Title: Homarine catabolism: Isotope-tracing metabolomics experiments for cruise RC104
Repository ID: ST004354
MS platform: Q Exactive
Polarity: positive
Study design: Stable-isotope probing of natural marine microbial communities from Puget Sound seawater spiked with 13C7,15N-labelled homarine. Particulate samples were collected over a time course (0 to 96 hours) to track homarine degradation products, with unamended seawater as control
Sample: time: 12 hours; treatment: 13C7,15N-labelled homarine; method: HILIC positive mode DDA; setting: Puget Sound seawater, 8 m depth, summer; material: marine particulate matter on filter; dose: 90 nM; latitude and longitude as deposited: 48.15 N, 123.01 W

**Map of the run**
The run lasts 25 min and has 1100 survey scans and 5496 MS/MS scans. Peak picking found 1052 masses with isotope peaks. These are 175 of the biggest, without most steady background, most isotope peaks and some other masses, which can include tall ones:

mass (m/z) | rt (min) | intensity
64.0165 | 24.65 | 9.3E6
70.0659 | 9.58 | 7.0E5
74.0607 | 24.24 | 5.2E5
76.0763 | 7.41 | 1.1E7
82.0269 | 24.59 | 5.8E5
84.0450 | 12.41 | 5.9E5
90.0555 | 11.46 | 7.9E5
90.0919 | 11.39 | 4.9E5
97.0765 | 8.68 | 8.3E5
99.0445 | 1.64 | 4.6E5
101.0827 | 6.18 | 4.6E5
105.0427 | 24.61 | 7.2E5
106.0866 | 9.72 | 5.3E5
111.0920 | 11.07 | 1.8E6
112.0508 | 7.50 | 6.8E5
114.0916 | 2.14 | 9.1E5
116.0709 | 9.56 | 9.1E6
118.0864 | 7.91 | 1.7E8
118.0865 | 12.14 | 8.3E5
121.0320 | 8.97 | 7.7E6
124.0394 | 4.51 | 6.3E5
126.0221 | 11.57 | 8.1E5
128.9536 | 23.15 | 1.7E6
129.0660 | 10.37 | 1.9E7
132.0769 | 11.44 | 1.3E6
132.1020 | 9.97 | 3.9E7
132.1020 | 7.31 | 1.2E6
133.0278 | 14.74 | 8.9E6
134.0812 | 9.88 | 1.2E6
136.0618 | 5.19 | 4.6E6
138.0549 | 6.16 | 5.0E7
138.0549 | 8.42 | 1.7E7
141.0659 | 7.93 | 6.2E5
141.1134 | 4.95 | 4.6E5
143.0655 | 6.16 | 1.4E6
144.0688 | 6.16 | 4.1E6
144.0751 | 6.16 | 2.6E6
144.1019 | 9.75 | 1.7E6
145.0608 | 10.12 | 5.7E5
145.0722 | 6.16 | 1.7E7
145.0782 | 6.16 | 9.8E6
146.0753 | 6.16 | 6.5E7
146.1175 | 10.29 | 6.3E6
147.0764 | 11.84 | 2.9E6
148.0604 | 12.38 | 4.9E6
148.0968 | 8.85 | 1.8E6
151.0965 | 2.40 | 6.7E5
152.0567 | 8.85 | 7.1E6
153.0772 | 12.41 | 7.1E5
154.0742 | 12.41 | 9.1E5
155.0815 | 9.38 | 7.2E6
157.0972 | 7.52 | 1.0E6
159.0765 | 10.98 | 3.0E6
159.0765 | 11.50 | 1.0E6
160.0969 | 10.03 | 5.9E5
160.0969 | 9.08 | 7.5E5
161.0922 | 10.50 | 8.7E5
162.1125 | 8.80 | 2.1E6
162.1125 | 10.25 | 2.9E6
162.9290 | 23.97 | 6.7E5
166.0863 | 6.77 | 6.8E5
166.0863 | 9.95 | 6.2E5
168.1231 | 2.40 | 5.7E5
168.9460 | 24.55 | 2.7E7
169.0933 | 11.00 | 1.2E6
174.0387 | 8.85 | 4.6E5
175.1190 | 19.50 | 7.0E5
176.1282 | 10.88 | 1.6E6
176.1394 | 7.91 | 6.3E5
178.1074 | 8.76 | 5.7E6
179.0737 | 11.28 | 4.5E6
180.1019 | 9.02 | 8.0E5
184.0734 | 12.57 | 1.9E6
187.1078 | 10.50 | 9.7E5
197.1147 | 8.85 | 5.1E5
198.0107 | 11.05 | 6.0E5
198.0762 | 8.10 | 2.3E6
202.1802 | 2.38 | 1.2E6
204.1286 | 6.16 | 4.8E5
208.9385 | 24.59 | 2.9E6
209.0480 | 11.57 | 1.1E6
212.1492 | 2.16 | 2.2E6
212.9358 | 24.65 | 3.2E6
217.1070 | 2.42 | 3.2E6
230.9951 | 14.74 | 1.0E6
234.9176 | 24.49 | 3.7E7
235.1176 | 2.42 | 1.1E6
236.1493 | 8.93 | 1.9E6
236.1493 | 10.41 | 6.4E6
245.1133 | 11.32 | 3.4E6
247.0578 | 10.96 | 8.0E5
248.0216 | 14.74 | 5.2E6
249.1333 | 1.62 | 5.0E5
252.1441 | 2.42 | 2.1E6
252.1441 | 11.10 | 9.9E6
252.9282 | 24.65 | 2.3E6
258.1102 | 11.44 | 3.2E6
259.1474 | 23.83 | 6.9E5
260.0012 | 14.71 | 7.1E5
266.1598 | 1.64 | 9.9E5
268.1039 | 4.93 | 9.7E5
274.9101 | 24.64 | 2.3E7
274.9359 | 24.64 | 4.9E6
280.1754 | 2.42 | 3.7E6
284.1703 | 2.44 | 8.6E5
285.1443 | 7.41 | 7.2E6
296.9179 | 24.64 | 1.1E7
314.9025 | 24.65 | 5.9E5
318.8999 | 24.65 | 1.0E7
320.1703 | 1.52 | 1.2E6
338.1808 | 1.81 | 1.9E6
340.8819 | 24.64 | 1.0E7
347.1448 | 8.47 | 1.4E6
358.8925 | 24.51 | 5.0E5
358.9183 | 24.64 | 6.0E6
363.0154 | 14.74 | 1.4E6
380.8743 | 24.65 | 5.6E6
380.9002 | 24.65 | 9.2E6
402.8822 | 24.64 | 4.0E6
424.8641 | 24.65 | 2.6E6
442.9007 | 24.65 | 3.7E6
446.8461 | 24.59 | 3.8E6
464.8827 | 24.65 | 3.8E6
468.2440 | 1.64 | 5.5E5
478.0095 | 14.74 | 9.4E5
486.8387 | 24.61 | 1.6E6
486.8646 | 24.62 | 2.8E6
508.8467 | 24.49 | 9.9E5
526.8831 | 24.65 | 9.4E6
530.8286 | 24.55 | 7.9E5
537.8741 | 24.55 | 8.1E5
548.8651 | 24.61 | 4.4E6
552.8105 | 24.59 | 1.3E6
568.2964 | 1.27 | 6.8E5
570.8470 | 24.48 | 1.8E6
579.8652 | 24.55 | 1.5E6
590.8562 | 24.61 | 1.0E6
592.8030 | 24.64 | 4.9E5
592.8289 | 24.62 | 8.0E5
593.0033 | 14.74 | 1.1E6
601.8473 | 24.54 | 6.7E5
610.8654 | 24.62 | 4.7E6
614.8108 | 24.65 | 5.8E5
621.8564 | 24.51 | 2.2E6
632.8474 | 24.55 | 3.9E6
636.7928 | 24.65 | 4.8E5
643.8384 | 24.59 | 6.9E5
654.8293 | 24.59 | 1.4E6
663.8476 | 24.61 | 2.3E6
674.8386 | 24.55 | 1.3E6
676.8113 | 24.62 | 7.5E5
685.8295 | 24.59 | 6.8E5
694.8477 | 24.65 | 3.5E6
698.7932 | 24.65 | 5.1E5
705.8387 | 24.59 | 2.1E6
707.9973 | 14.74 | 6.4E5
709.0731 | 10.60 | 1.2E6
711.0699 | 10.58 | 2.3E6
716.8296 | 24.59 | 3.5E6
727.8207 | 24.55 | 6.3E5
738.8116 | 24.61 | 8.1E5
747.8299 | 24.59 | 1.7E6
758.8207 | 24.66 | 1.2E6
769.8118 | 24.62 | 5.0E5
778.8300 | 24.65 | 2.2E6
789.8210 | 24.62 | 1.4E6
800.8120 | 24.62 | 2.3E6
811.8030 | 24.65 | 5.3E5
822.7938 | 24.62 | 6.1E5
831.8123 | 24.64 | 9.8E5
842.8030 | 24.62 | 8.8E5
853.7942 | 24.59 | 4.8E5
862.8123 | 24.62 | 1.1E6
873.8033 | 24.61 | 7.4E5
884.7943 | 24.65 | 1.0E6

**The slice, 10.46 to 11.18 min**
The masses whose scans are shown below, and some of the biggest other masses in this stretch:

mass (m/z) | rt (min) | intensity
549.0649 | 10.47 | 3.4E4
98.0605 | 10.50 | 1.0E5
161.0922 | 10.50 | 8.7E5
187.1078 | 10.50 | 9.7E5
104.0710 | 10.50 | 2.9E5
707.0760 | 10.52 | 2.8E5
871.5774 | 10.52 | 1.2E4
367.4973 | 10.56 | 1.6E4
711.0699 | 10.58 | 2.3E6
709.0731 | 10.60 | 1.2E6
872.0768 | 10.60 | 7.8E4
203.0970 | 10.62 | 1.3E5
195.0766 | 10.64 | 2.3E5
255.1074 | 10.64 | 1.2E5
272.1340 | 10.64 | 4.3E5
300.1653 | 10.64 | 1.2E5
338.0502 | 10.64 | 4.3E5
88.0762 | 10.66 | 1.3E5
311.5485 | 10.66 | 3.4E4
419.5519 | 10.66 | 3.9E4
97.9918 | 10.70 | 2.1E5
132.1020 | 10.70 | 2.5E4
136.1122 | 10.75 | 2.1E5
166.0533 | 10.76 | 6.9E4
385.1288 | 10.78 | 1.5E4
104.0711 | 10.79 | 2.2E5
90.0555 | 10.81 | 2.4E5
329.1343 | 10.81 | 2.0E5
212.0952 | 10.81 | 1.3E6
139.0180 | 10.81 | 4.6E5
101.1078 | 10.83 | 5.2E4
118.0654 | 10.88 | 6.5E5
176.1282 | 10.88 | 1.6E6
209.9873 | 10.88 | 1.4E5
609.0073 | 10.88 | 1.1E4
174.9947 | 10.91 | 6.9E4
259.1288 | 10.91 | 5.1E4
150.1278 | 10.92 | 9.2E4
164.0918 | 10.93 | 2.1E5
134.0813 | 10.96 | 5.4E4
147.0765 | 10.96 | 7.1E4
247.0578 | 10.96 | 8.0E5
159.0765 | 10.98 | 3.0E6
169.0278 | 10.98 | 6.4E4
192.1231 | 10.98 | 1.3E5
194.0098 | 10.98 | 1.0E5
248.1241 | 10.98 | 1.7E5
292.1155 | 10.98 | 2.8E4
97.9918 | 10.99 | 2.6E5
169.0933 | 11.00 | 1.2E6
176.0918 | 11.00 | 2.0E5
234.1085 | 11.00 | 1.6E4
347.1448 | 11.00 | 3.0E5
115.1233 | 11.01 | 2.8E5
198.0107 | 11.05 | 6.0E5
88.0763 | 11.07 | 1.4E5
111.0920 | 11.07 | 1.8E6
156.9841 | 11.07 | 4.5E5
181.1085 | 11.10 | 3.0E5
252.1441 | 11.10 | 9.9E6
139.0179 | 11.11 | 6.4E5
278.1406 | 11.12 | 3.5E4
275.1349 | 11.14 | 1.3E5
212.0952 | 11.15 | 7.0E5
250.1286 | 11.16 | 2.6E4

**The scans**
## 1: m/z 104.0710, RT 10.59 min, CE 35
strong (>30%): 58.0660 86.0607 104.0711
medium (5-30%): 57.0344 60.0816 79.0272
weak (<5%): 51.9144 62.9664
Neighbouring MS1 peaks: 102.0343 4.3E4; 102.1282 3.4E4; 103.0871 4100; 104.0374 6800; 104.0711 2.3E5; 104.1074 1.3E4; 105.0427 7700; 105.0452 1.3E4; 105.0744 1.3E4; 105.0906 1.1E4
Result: Tentatively 3-aminoisobutanoic acid, CC(CN)C(=O)O or a related isomer (C4H9NO2, [M+H]+). (p = 0.56).
Ranked candidates for C4H9NO2 [M+H]+: 0.34 3-aminoisobutanoic acid, CC(CN)C(=O)O; 0.66 other
Annotated peaks: 57.0344 C3H5O+ (loss of CH5NO); 58.0660 C3H8N+ (loss of CH2O2); 60.0816 C3H10N+ (loss of CO2); 86.0607 C4H8NO+ (loss of H2O); 104.0711 precursor

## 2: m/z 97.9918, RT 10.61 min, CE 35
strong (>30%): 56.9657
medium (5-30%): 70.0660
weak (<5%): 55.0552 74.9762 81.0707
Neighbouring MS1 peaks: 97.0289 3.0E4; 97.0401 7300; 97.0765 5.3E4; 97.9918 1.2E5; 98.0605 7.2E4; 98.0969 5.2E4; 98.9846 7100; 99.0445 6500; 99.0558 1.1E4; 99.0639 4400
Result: Reads as inorganic or metal-containing ion. (p = 0.80) The spectrum may be mixed.

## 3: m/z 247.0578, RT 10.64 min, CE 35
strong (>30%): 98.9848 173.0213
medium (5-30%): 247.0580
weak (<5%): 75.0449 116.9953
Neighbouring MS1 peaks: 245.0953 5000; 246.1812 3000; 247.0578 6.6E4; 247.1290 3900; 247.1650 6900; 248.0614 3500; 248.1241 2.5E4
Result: [M+H]+ of C6H15O8P, probably glycero-3-phospho-(1'-glycerol), O=P(O)(OCC(O)CO)OCC(O)CO. (p = 0.72).
Ranked candidates for C6H15O8P [M+H]+: 0.72 glycero-3-phospho-(1'-glycerol), O=P(O)(OCC(O)CO)OCC(O)CO; 0.04 O=P(O)(OCC(O)CO)OC(CO)CO; 0.24 other
Annotated peaks: 98.9848 H4O4P+ (loss of C6H12O4); 173.0213 C3H10O6P+ (loss of C3H6O2); 247.0580 precursor

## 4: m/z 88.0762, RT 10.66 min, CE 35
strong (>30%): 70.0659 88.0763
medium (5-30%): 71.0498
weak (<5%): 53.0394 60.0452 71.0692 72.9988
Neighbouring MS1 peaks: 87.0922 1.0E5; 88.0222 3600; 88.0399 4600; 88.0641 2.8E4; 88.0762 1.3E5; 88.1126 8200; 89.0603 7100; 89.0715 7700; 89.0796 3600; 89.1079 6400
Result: Neutral losses: H2O to 70.0659. By mass alone: 71.0498 C4H7O+.

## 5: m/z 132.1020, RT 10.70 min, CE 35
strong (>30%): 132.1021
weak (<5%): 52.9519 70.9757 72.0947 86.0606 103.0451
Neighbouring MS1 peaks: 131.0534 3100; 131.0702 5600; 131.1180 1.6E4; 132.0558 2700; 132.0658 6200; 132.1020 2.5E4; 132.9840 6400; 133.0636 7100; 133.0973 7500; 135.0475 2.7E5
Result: C6H14NO2+; most likely C6H13NO2 as [M+H]+. No structure assigned.

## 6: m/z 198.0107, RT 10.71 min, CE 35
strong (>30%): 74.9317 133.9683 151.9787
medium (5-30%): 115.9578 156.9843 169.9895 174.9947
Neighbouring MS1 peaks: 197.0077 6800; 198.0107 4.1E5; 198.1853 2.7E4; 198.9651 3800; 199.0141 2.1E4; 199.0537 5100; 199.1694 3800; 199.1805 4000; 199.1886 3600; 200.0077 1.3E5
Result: Reads as inorganic or metal-containing ion. (p = 0.80)

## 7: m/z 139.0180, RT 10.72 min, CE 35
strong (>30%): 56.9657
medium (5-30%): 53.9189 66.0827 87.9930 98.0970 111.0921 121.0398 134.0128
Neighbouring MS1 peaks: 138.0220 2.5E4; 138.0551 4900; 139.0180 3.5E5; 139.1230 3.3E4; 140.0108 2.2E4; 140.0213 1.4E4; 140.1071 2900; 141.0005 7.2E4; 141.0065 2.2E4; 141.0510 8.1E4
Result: Reads as inorganic or metal-containing ion. (p = 0.80)

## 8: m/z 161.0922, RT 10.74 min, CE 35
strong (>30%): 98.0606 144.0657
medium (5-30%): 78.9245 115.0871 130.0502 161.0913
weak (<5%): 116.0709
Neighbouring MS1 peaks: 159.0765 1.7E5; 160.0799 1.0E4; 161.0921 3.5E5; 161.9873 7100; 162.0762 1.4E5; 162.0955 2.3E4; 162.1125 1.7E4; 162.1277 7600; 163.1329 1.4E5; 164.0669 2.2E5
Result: Tentatively 5-amino-2-(methylamino)-5-oxopentanoic acid, CNC(CCC(N)=O)C(=O)O (C6H12N2O3, [M+H]+). (p = 0.68). Likely class: Carboxylic acids and derivatives.
Ranked candidates for C6H12N2O3 [M+H]+: 0.68 5-amino-2-(methylamino)-5-oxopentanoic acid, CNC(CCC(N)=O)C(=O)O; 0.32 other
Annotated peaks: 98.0606 C5H8NO+ (loss of CH5NO2); 115.0871 C5H11N2O+ (loss of CH2O2); 130.0502 C5H8NO3+ (loss of CH5N); 144.0657 C6H10NO3+ (loss of NH3); 161.0913 precursor

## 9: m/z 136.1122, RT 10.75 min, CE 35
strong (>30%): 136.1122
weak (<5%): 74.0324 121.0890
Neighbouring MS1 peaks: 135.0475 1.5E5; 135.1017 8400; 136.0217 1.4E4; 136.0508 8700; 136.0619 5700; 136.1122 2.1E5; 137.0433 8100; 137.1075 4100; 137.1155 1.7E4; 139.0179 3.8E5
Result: Ion formula C9H14N+; adduct and structure open. A better scan would help confirm this. (p = 0.98).
Annotated peaks: 121.0890 C8H11N+•; 136.1122 precursor

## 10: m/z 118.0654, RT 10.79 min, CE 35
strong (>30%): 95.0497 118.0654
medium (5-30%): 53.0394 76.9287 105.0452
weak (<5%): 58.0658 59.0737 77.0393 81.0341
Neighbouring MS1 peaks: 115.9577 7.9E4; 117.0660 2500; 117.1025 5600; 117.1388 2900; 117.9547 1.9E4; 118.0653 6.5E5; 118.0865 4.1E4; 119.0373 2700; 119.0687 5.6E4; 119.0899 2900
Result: Tentative composition C8H8N+.

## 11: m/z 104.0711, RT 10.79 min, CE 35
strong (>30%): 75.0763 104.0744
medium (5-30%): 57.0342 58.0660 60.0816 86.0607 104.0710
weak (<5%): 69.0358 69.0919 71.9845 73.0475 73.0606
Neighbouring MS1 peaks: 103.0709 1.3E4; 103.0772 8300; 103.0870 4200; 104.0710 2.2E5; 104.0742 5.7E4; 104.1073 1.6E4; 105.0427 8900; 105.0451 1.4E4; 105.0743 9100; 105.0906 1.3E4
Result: Neutral losses: H2O to 86.0607, CO2 to 60.0816, CH2O2 to 58.0660. By mass alone: 86.0607 C4H8NO+.

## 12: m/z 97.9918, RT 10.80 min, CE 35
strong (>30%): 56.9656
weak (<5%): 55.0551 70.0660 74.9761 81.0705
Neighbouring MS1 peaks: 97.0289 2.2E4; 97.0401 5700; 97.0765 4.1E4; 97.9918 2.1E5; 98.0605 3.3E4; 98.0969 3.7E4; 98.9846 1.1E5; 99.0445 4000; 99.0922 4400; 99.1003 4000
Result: Reads as inorganic or metal-containing ion. (p = 0.80)

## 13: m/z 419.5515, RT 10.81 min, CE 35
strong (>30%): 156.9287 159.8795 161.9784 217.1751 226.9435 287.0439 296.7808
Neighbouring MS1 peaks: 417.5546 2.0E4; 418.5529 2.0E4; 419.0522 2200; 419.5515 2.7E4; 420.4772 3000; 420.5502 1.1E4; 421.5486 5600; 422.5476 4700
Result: Reads as inorganic or metal-containing ion. (p = 0.65)

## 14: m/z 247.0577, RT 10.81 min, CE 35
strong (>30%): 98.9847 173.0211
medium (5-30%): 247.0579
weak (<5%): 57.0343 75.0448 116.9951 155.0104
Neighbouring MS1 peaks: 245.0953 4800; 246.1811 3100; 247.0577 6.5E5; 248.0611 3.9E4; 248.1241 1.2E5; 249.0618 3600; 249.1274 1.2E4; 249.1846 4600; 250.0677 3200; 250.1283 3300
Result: [M+H]+ of C6H15O8P, probably glycero-3-phospho-(1'-glycerol), O=P(O)(OCC(O)CO)OCC(O)CO. (p = 0.72).
Ranked candidates for C6H15O8P [M+H]+: 0.72 glycero-3-phospho-(1'-glycerol), O=P(O)(OCC(O)CO)OCC(O)CO; 0.04 O=P(O)(OCC(O)CO)OC(CO)CO; 0.24 other
Annotated peaks: 75.0448 C3H7O2+ (loss of C3H9O6P); 98.9847 H4O4P+ (loss of C6H12O4); 173.0211 C3H10O6P+ (loss of C3H6O2); 247.0579 precursor

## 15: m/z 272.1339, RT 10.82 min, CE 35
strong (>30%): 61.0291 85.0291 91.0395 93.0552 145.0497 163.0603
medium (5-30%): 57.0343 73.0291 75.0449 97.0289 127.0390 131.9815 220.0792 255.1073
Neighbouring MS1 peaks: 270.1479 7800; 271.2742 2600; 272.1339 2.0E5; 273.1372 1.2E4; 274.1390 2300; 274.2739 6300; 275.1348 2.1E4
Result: Tentatively 2-(alpha-galactosyl)glycerol, OCC(CO)OC1OC(CO)C(O)C(O)C1O or a related isomer (C9H18O8, [M+NH4]+). (p = 0.61). Likely class: Glycerolipids.
Annotated peaks: 57.0343 C3H5O+; 61.0291 C2H5O2+; 73.0291 C3H5O2+; 75.0449 C3H7O2+ (loss of C6H15NO6); 85.0291 C4H5O2+; 91.0395 C3H7O3+ (loss of C6H15NO5); 93.0552 C3H9O3+ (loss of C6H13NO5); 97.0289 C5H5O2+; 127.0390 C6H7O3+; 145.0497 C6H9O4+; 163.0603 C6H11O5+; 255.1073 C9H19O8+ (loss of NH3)

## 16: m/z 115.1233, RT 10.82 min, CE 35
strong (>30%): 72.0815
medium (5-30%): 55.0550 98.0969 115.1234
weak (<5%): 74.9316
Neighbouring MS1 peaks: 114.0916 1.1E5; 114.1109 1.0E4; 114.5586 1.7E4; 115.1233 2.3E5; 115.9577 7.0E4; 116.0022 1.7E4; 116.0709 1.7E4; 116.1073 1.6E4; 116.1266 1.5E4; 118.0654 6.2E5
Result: C6H15N2+; most likely C6H14N2 as [M+H]+. No structure assigned. (p = 0.74).
Ranked candidates for C6H14N2 [M+H]+: 0.05 2,4,5-trimethylimidazolidine, CC1NC(C)C(C)N1; 0.04 2-methyl-1,3-diazepane, CC1NCCCCN1; 0.04 N'-ethenylbutane-1,4-diamine, C=CNCCCCN; 0.03 2-(aziridin-1-yl)-2-methylpropan-1-amine, CC(C)(CN)N1CC1; 0.84 other
Annotated peaks: 55.0550 C4H7+ (loss of C2H8N2); 72.0815 C4H10N+ (loss of C2H5N); 98.0969 C6H12N+ (loss of NH3); 115.1234 precursor

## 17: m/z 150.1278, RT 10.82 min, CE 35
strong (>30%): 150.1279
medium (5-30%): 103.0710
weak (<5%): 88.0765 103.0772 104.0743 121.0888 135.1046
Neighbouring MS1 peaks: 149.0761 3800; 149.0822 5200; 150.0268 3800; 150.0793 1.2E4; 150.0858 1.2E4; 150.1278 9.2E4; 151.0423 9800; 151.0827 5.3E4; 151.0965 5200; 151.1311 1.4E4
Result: Tentative composition C10H16N+.

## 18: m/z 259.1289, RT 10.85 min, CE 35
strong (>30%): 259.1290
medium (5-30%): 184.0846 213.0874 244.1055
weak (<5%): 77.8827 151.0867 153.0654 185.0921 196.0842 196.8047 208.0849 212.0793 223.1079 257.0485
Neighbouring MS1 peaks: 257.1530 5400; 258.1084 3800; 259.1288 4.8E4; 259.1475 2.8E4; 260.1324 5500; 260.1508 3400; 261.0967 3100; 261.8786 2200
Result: Ion formula C11H19N2O5+; adduct and structure open. (p = 1.00).
Annotated peaks: 151.0867 C8H11N2O+ (loss of C3H8O4); 153.0654 C7H9N2O2+ (loss of C4H10O3); 184.0846 C8H12N2O3+•; 185.0921 C8H13N2O3+ (loss of C3H6O2); 212.0793 C9H12N2O4+•; 213.0874 C9H13N2O4+ (loss of C2H6O); 223.1079 C11H15N2O3+ (loss of 2 H2O); 244.1055 C10H16N2O5+•; 259.1290 precursor

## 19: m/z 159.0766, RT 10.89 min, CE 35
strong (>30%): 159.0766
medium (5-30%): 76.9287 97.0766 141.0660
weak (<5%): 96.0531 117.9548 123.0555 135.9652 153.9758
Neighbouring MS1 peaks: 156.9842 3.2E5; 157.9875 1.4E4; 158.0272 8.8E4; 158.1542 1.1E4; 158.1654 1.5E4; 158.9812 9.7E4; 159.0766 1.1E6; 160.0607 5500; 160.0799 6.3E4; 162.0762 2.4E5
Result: Tentative composition C6H11N2O3+. (p = 0.51).
Ranked candidates for C6H10N2O3 [M+H]+: 0.18 5-hydroxyectoine, CC1=NC(C(=O)O)C(O)CN1; 0.12 3-hydroxy-5-imino-1-methylpyrrolidine-2-carboxylic acid, CN1C(=N)CC(O)C1C(=O)O; 0.70 other
Annotated peaks: 97.0766 C5H9N2+ (loss of CH2O3); 123.0555 C6H7N2O+ (loss of 2 H2O); 141.0660 C6H9N2O2+ (loss of H2O); 159.0766 precursor

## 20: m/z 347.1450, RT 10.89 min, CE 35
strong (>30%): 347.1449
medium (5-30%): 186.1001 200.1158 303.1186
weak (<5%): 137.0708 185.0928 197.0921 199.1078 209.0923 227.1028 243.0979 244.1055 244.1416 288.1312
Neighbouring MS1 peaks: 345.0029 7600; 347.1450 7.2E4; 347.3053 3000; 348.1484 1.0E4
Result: [M+H]+ of C14H22N2O8, probably Porphyra-334, COC1=C(NC(C(=O)O)C(C)O)CC(O)(CO)CC1=NCC(=O)O. (p = 0.79). Likely class: Carboxylic acids and derivatives.
Ranked candidates for C14H22N2O8 [M+H]+: 0.79 Porphyra-334, COC1=C(NC(C(=O)O)C(C)O)CC(O)(CO)CC1=NCC(=O)O; 0.21 other
Annotated peaks: 137.0708 C7H9N2O+; 185.0928 C8H13N2O3+ (loss of C6H10O5); 197.0921 C9H13N2O3+ (loss of C5H10O5); 199.1078 C9H15N2O3+ (loss of C5H8O5); 209.0923 C10H13N2O3+ (loss of C4H10O5); 227.1028 C10H15N2O4+ (loss of C4H8O4); 243.0979 C10H15N2O5+ (*NC1=C(OC)C(=NCC(=O)O)CC(O)(CO)C1); 347.1449 precursor

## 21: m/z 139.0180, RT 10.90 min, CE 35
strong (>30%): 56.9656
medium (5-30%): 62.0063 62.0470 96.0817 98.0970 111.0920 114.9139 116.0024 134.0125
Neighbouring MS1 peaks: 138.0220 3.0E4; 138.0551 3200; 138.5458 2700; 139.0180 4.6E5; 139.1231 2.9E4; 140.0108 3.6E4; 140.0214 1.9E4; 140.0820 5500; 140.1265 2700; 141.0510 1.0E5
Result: Probably not a sample metabolite as such: calcium adduct ion, CaC4H7N2O+. (p = 0.59)

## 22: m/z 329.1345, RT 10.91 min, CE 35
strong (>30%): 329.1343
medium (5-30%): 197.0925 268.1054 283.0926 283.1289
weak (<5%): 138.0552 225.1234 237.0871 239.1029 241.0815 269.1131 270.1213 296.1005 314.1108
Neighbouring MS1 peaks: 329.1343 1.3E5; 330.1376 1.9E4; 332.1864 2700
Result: Tentatively CC=C(NC1=C(OC)C(=NCC(=O)O)CC(O)(CO)C1)C(=O)O (C14H20N2O7, [M+H]+). (p = 0.57). Likely class: Carboxylic acids and derivatives.
Ranked candidates for C14H20N2O7 [M+H]+: 0.57 CC=C(NC1=C(OC)C(=NCC(=O)O)CC(O)(CO)C1)C(=O)O; 0.09 COC1=C(NCC(=O)O)CC(=CO)C=C1NC(C(=O)O)C(C)O; 0.34 other
Annotated peaks: 138.0552 C7H8NO2+ (loss of C7H13NO5); 197.0925 C9H13N2O3+ (loss of C5H8O4); 225.1234 C11H17N2O3+ (loss of C3H4O4); 237.0871 C11H13N2O4+ (loss of C3H8O3); 239.1029 C11H15N2O4+ (loss of C3H6O3); 268.1054 C12H16N2O5+•; 270.1213 C12H18N2O5+•; 283.0926 C12H15N2O6+ (loss of C2H6O); 283.1289 C13H19N2O5+ (loss of CH2O2); 296.1005 C13H16N2O6+•; 329.1343 precursor

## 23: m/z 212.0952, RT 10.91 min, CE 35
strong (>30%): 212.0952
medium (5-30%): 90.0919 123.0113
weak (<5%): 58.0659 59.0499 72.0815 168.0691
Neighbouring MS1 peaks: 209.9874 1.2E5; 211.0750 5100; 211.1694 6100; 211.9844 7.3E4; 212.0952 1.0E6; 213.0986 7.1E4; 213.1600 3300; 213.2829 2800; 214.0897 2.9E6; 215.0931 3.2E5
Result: Ion formula C7H18NO4S+; adduct and structure open. (p = 1.00). Likely class: Organic sulfonic acids and derivatives.
Annotated peaks: 58.0659 C3H8N+ (loss of C4H10O4S); 59.0499 C3H7O+ (loss of C4H11NO3S); 72.0815 C4H10N+ (loss of C3H8O4S); 90.0919 C4H12NO+ (loss of C3H6O3S); 123.0113 C3H7O3S+ (loss of C4H11NO); 168.0691 C5H14NO3S+ (loss of C2H4O); 212.0952 precursor

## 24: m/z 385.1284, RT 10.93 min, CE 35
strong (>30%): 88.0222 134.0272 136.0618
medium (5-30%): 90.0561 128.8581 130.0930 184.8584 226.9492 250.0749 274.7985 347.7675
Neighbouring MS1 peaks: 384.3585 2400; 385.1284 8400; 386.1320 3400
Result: By mass alone: 136.0618 C5H6N5+. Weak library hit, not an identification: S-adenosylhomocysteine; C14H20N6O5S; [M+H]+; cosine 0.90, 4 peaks.

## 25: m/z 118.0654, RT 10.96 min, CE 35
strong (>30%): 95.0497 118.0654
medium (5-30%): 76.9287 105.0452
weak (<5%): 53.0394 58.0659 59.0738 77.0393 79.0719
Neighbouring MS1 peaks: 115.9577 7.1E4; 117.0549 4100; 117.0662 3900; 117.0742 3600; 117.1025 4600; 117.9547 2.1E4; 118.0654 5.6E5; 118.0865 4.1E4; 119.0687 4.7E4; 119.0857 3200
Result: Tentative composition C8H8N+.

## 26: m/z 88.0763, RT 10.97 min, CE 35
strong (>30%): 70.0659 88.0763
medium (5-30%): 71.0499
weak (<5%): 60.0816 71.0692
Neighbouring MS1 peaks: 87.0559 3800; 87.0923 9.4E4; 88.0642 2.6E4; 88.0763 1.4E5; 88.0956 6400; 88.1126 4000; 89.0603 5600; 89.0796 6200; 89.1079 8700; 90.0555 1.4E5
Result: C4H10NO+; most likely C4H9NO as [M+H]+. No structure assigned. (p = 0.85).
Ranked candidates for C4H9NO [M+H]+: 0.06 3-aminobut-3-en-2-ol, C=C(N)C(C)O; 0.04 1-aminobut-3-en-1-ol, C=CCC(N)O; 0.04 2-methylazetidin-2-ol, CC1(O)CCN1; 0.86 other
Annotated peaks: 70.0659 C4H8N+ (loss of H2O); 71.0499 C4H7O+ (loss of NH3); 88.0763 precursor

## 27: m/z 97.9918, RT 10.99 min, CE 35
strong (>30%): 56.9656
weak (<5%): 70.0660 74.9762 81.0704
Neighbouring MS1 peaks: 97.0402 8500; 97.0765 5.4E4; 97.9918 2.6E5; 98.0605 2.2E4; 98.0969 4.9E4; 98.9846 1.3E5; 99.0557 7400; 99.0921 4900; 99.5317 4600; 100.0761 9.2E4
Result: Reads as inorganic or metal-containing ion. (p = 0.80)

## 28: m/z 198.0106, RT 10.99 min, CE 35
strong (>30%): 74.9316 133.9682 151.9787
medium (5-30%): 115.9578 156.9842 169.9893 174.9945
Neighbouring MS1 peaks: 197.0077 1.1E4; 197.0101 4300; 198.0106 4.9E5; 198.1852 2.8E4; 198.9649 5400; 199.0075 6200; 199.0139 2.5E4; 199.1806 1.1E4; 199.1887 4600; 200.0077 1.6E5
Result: Reads as inorganic or metal-containing ion. (p = 0.80)

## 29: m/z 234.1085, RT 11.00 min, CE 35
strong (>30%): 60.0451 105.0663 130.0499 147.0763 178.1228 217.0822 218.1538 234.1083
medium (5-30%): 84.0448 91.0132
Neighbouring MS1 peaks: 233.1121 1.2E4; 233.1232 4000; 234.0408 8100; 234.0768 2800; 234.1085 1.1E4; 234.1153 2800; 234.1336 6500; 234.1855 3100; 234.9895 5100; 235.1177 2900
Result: Tentatively Ser-Gln, NC(=O)CCC(NC(=O)C(N)CO)C(=O)O or a related isomer (C8H15N3O5, [M+H]+). (p = 0.60) Likely class: Carboxylic acids and derivatives. The spectrum may be mixed.
Annotated peaks: 60.0451 C2H6NO+ (loss of C6H10N2O4); 84.0448 C4H6NO+ (loss of C4H10N2O4); 105.0663 C3H9N2O2+ (loss of C5H7NO3); 130.0499 C5H8NO3+ (loss of C3H8N2O2); 147.0763 C5H11N2O3+ (loss of C3H5NO2); 217.0822 C8H13N2O5+ (loss of NH3); 234.1083 precursor

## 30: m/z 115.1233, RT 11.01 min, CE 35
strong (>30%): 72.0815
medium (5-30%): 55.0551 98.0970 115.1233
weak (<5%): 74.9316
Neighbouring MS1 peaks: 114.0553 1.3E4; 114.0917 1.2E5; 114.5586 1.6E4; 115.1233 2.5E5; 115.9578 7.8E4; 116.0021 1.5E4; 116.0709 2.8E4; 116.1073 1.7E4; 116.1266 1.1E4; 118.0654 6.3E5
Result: C6H15N2+; most likely C6H14N2 as [M+H]+. No structure assigned. (p = 0.74).
Ranked candidates for C6H14N2 [M+H]+: 0.05 2,4,5-trimethylimidazolidine, CC1NC(C)C(C)N1; 0.04 2-methyl-1,3-diazepane, CC1NCCCCN1; 0.04 N'-ethenylbutane-1,4-diamine, C=CNCCCCN; 0.03 2-(aziridin-1-yl)-2-methylpropan-1-amine, CC(C)(CN)N1CC1; 0.84 other
Annotated peaks: 55.0551 C4H7+ (loss of C2H8N2); 72.0815 C4H10N+ (loss of C2H5N); 98.0970 C6H12N+ (loss of NH3); 115.1233 precursor

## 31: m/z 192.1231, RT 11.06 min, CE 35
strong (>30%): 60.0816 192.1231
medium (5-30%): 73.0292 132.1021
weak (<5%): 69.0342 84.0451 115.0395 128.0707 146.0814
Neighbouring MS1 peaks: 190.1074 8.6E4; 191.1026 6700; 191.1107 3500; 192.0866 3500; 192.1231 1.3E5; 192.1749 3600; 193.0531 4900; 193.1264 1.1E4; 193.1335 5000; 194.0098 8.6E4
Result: Ion formula C8H18NO4+; adduct and structure open. (p = 0.97).
Ranked candidates for C8H18NO4 [M]+: 0.06 C[N+](C)(C)CC1OC(O)C(O)C1O (in silico); 0.05 C[N+](C)(C)CC(O)C(O)C(O)C=O (in silico); 0.89 other
Annotated peaks: 60.0816 C3H10N+ (loss of C5H8O4); 69.0342 C4H5O+; 73.0292 C3H5O2+ (loss of C5H13NO2); 128.0707 C6H10NO2+; 132.1021 C6H14NO2+ (loss of C2H4O2); 146.0814 C6H12NO3+ (loss of C2H6O); 192.1231 precursor

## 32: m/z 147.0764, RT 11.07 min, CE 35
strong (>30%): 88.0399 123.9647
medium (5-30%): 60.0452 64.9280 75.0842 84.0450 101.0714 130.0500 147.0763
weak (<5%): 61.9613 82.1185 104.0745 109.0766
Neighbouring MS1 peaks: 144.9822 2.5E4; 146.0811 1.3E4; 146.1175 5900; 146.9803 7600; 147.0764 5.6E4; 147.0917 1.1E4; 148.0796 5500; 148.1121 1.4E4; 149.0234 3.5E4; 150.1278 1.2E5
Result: C5H11N2O3+; most likely C5H10N2O3 as [M+H]+. No structure assigned. (p = 0.96). Likely class: Carboxylic acids and derivatives.
Ranked candidates for C5H10N2O3 [M+H]+: 0.18 4-amino-2-(methylamino)-4-oxobutanoic acid, CNC(CC(N)=O)C(=O)O; 0.82 other
Annotated peaks: 60.0452 C2H6NO+ (loss of C3H5NO2); 84.0450 C4H6NO+ (loss of CH5NO2); 88.0399 C3H6NO2+ (loss of C2H5NO); 101.0714 C4H9N2O+ (loss of CH2O2); 130.0500 C5H8NO3+ (loss of NH3); 147.0763 precursor

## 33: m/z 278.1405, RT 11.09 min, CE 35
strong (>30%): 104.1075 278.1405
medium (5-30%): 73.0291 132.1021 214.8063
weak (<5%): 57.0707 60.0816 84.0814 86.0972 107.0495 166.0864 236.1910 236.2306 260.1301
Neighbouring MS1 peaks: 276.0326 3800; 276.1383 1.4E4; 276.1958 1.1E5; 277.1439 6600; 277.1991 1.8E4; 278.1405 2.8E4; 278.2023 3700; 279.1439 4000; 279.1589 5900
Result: By mass alone: 132.1021 C6H14NO2+, 104.1075 C5H14NO+, 73.0291 C3H5O2+.

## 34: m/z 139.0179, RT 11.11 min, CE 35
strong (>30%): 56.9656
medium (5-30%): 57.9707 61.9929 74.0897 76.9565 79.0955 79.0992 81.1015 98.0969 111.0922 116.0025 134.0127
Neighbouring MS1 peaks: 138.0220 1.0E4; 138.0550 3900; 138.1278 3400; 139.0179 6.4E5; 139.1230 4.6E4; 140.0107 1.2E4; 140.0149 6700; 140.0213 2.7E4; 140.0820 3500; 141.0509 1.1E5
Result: Probably not a sample metabolite as such: calcium adduct ion, CaC4H7N2O+. (p = 0.59)

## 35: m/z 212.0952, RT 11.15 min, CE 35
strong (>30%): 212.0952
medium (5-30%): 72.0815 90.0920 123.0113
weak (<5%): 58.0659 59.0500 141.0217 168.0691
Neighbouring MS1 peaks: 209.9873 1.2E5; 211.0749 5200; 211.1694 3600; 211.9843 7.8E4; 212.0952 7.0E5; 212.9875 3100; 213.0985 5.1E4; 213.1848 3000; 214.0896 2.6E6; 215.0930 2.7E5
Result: Ion formula C7H18NO4S+; adduct and structure open. (p = 1.00). Likely class: Organic sulfonic acids and derivatives.
Annotated peaks: 58.0659 C3H8N+ (loss of C4H10O4S); 59.0500 C3H7O+ (loss of C4H11NO3S); 72.0815 C4H10N+ (loss of C3H8O4S); 90.0920 C4H12NO+ (loss of C3H6O3S); 123.0113 C3H7O3S+ (loss of C4H11NO); 141.0217 C3H9O4S+ (loss of C4H9N); 168.0691 C5H14NO3S+ (loss of C2H4O); 212.0952 precursor

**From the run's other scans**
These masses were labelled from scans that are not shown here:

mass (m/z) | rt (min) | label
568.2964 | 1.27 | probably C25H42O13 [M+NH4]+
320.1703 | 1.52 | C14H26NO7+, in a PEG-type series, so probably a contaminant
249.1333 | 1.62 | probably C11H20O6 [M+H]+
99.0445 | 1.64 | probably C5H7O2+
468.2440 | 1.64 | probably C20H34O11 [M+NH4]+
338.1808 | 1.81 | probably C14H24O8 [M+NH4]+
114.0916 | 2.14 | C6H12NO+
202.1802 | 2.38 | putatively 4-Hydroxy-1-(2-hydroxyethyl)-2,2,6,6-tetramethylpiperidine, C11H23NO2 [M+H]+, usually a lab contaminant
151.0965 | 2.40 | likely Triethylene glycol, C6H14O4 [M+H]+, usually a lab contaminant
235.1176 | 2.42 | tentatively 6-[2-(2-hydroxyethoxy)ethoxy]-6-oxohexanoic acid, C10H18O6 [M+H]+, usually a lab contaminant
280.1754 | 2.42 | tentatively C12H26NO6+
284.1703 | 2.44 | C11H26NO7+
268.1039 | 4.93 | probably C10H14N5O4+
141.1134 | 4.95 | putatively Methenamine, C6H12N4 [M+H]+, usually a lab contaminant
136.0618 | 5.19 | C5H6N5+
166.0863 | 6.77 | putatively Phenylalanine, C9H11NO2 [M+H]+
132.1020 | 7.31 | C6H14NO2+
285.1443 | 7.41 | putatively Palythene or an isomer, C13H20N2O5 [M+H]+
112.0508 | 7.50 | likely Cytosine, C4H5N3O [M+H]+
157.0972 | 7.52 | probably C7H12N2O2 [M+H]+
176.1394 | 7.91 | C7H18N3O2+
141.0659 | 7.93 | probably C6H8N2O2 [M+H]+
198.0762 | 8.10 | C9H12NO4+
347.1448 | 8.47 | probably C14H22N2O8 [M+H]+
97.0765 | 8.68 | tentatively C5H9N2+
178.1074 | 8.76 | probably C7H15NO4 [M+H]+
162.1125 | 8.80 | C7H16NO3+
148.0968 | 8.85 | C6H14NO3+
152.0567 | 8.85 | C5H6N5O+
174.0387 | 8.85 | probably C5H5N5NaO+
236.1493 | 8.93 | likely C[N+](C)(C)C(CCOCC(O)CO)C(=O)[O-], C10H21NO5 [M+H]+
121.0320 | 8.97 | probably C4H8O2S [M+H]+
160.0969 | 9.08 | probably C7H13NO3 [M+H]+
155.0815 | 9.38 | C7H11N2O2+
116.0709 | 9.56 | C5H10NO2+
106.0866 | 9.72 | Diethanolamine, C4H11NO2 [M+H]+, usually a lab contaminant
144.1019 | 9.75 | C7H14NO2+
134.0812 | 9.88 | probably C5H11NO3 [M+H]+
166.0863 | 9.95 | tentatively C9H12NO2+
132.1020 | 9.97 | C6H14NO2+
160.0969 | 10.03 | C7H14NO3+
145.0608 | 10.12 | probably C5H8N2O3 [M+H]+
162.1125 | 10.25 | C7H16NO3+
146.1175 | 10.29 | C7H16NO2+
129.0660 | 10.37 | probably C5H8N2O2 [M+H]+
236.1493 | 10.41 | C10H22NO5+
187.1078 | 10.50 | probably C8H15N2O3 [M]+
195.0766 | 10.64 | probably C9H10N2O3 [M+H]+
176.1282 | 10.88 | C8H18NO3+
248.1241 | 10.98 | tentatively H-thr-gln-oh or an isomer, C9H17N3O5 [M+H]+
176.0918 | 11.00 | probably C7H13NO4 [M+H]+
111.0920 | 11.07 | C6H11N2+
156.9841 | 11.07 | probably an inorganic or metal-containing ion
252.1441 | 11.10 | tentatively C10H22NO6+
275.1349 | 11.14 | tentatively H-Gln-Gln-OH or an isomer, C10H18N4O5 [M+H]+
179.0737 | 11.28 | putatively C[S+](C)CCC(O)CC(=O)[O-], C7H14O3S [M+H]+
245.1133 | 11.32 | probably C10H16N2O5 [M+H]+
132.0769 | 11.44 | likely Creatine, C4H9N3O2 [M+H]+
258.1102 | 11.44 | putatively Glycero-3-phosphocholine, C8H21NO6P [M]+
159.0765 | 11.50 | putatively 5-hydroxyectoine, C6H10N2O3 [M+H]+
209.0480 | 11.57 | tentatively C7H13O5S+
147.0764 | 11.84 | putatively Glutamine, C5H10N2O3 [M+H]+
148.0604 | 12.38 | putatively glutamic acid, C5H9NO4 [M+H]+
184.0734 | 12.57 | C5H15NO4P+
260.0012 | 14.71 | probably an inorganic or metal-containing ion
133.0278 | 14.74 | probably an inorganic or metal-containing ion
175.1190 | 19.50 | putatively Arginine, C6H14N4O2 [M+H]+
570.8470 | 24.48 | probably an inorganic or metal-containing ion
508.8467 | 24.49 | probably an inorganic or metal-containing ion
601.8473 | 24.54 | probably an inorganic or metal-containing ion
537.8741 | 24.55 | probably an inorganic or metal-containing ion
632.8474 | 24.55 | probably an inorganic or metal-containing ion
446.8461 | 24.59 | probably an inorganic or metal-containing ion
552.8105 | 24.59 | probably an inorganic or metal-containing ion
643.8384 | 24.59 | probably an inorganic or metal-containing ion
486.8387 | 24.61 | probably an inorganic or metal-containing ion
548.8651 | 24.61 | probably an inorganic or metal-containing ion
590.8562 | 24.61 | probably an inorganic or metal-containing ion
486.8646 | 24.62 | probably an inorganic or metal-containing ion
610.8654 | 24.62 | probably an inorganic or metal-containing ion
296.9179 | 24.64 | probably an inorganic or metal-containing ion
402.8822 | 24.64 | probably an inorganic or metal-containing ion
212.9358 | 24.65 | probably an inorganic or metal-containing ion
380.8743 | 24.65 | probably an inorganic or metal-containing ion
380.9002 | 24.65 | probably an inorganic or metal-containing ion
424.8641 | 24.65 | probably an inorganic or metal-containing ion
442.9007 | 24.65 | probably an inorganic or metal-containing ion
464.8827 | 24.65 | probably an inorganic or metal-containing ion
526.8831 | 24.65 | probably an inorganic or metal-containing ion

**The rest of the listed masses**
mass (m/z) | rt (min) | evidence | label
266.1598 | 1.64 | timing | probably [M+NH4]+ of the molecule that gives 249.1333 (C11H20O6)
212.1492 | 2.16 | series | likely an ethoxylated polymer, one of a series 44.026 Da apart in neutral mass
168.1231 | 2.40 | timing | probably [M+NH4]+ of the molecule that gives 151.0965 (likely Triethylene glycol), usually a lab contaminant
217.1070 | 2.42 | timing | probably [M+H-H2O]+ of the molecule that gives 235.1176 (C10H18O6), usually a lab contaminant
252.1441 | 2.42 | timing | probably [M+NH4]+ of the molecule that gives 235.1176 (C10H18O6), usually a lab contaminant
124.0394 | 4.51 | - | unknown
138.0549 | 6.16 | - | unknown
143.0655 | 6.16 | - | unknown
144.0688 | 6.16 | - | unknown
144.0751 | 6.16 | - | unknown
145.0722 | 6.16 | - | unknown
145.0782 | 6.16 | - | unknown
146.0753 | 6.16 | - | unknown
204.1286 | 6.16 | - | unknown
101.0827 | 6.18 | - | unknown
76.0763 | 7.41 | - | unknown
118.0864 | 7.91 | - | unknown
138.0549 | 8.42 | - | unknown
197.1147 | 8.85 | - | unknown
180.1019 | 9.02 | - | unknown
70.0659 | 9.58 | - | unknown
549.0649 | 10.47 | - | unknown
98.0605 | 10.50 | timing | probably an in-source fragment of the molecule that gives 161.0922 (tentatively 5-amino-2-(methylamino)-5-oxopentanoic acid)
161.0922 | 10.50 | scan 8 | tentatively 5-amino-2-(methylamino)-5-oxopentanoic acid, C6H12N2O3 [M+H]+
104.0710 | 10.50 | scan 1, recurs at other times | tentatively 3-aminoisobutanoic acid or an isomer, C4H9NO2 [M+H]+ (perhaps background, or a peak's tail)
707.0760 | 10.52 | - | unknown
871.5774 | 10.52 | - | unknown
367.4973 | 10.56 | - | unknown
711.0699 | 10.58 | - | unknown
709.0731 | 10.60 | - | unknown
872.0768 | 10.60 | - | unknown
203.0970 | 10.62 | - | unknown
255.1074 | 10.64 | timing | probably [M+H]+ of the molecule that gives 272.1340 (tentatively 2-(alpha-galactosyl)glycerol or an isomer)
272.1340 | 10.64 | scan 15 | tentatively 2-(alpha-galactosyl)glycerol or an isomer, C9H18O8 [M+NH4]+
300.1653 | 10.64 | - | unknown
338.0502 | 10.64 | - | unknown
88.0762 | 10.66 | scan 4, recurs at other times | unknown (perhaps background, or a peak's tail)
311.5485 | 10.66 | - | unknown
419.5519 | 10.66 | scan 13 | probably an inorganic or metal-containing ion
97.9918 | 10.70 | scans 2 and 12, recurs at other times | probably an inorganic or metal-containing ion (perhaps background, or a peak's tail)
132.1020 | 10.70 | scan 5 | probably C6H13NO2 [M+H]+
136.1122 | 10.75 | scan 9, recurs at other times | probably C9H14N+ (perhaps background, or a peak's tail)
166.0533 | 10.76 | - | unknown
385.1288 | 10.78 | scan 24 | unknown
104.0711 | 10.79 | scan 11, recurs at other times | unknown (perhaps background, or a peak's tail)
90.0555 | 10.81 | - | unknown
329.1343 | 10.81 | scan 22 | tentatively CC=C(NC1=C(OC)C(=NCC(=O)O)CC(O)(CO)C1)C(=O)O, C14H20N2O7 [M+H]+
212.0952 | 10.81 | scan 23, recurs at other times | C7H18NO4S+ (perhaps background, or a peak's tail)
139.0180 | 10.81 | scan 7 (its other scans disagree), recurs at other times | probably an inorganic or metal-containing ion (perhaps background, or a peak's tail)
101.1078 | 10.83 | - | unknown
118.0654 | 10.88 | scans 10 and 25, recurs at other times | tentatively C8H8N+ (perhaps background, or a peak's tail)
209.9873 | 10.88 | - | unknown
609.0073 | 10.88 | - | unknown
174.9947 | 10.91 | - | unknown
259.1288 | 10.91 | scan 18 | C11H19N2O5+
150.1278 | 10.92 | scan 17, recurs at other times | tentatively C10H16N+ (perhaps background, or a peak's tail)
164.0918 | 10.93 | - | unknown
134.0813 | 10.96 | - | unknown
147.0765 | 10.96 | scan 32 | probably C5H10N2O3 [M+H]+
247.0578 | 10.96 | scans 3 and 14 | likely glycero-3-phospho-(1'-glycerol), C6H15O8P [M+H]+
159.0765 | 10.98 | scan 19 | tentatively C6H11N2O3+
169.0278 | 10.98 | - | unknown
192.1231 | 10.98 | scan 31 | C8H18NO4+
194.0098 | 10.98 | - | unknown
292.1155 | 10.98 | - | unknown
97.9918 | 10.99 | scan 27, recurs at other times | probably an inorganic or metal-containing ion (perhaps background, or a peak's tail)
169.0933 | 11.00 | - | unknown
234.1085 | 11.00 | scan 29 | tentatively Ser-Gln or an isomer, C8H15N3O5 [M+H]+ (the spectrum may be mixed)
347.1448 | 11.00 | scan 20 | likely Porphyra-334, C14H22N2O8 [M+H]+
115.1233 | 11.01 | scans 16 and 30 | probably C6H14N2 [M+H]+
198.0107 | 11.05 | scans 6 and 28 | probably an inorganic or metal-containing ion
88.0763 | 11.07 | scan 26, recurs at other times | probably C4H9NO [M+H]+ (perhaps background, or a peak's tail)
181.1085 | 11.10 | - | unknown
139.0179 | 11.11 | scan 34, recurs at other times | probably a calcium adduct ion (perhaps background, or a peak's tail)
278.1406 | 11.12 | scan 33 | unknown
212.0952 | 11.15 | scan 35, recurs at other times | C7H18NO4S+ (perhaps background, or a peak's tail)
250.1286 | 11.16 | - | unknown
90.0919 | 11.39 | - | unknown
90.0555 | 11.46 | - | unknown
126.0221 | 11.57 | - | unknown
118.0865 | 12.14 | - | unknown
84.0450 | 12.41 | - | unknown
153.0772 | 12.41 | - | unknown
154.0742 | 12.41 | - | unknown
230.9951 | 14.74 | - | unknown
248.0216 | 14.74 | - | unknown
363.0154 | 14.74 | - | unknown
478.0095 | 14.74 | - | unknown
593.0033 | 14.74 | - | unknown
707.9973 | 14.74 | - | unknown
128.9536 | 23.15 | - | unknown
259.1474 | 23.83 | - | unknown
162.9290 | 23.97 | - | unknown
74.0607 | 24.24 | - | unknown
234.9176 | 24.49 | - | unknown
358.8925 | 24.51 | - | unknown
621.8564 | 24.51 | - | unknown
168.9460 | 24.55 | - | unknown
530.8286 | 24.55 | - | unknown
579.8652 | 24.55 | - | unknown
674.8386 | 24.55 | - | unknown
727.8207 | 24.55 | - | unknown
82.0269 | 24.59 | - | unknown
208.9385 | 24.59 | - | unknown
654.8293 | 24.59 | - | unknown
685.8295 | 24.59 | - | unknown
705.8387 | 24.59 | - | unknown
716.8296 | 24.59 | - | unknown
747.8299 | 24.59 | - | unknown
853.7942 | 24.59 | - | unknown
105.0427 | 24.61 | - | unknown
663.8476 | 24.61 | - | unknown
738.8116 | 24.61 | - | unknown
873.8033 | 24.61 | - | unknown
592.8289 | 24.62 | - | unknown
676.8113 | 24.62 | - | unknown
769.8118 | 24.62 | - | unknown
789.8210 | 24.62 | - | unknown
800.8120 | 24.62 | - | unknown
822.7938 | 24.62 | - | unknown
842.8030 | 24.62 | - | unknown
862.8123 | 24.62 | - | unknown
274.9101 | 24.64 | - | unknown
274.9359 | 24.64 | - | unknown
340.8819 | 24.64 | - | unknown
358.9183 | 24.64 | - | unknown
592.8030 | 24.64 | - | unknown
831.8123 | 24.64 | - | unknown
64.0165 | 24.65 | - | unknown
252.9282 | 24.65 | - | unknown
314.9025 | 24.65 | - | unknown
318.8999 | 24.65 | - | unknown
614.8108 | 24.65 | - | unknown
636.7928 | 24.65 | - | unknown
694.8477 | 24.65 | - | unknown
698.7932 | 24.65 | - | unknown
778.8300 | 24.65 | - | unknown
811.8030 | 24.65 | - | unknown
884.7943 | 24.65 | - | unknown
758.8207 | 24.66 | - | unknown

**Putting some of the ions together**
- At 1.62 min, 2 masses probably come from one molecule, C11H20O6: 249.1333 [M+H]+ and 266.1598 [M+NH4]+.
- At 2.40 min, 2 masses probably come from one molecule, likely Triethylene glycol (C6H14O4), usually a lab contaminant: 151.0965 [M+H]+ and 168.1231 [M+NH4]+.
- At 2.42 min, 3 masses probably come from one molecule, tentatively 6-[2-(2-hydroxyethoxy)ethoxy]-6-oxohexanoic acid (C10H18O6), usually a lab contaminant: 235.1176 [M+H]+, 252.1441 [M+NH4]+ and 217.1070 [M+H-H2O]+.
- At 10.50 min, 2 masses probably come from one molecule, tentatively 5-amino-2-(methylamino)-5-oxopentanoic acid (C6H12N2O3): 161.0922 [M+H]+ and 98.0605 fragment.
- At 10.64 min, 2 masses probably come from one molecule, tentatively 2-(alpha-galactosyl)glycerol or an isomer (C9H18O8): 272.1340 [M+NH4]+ and 255.1074 [M+H]+.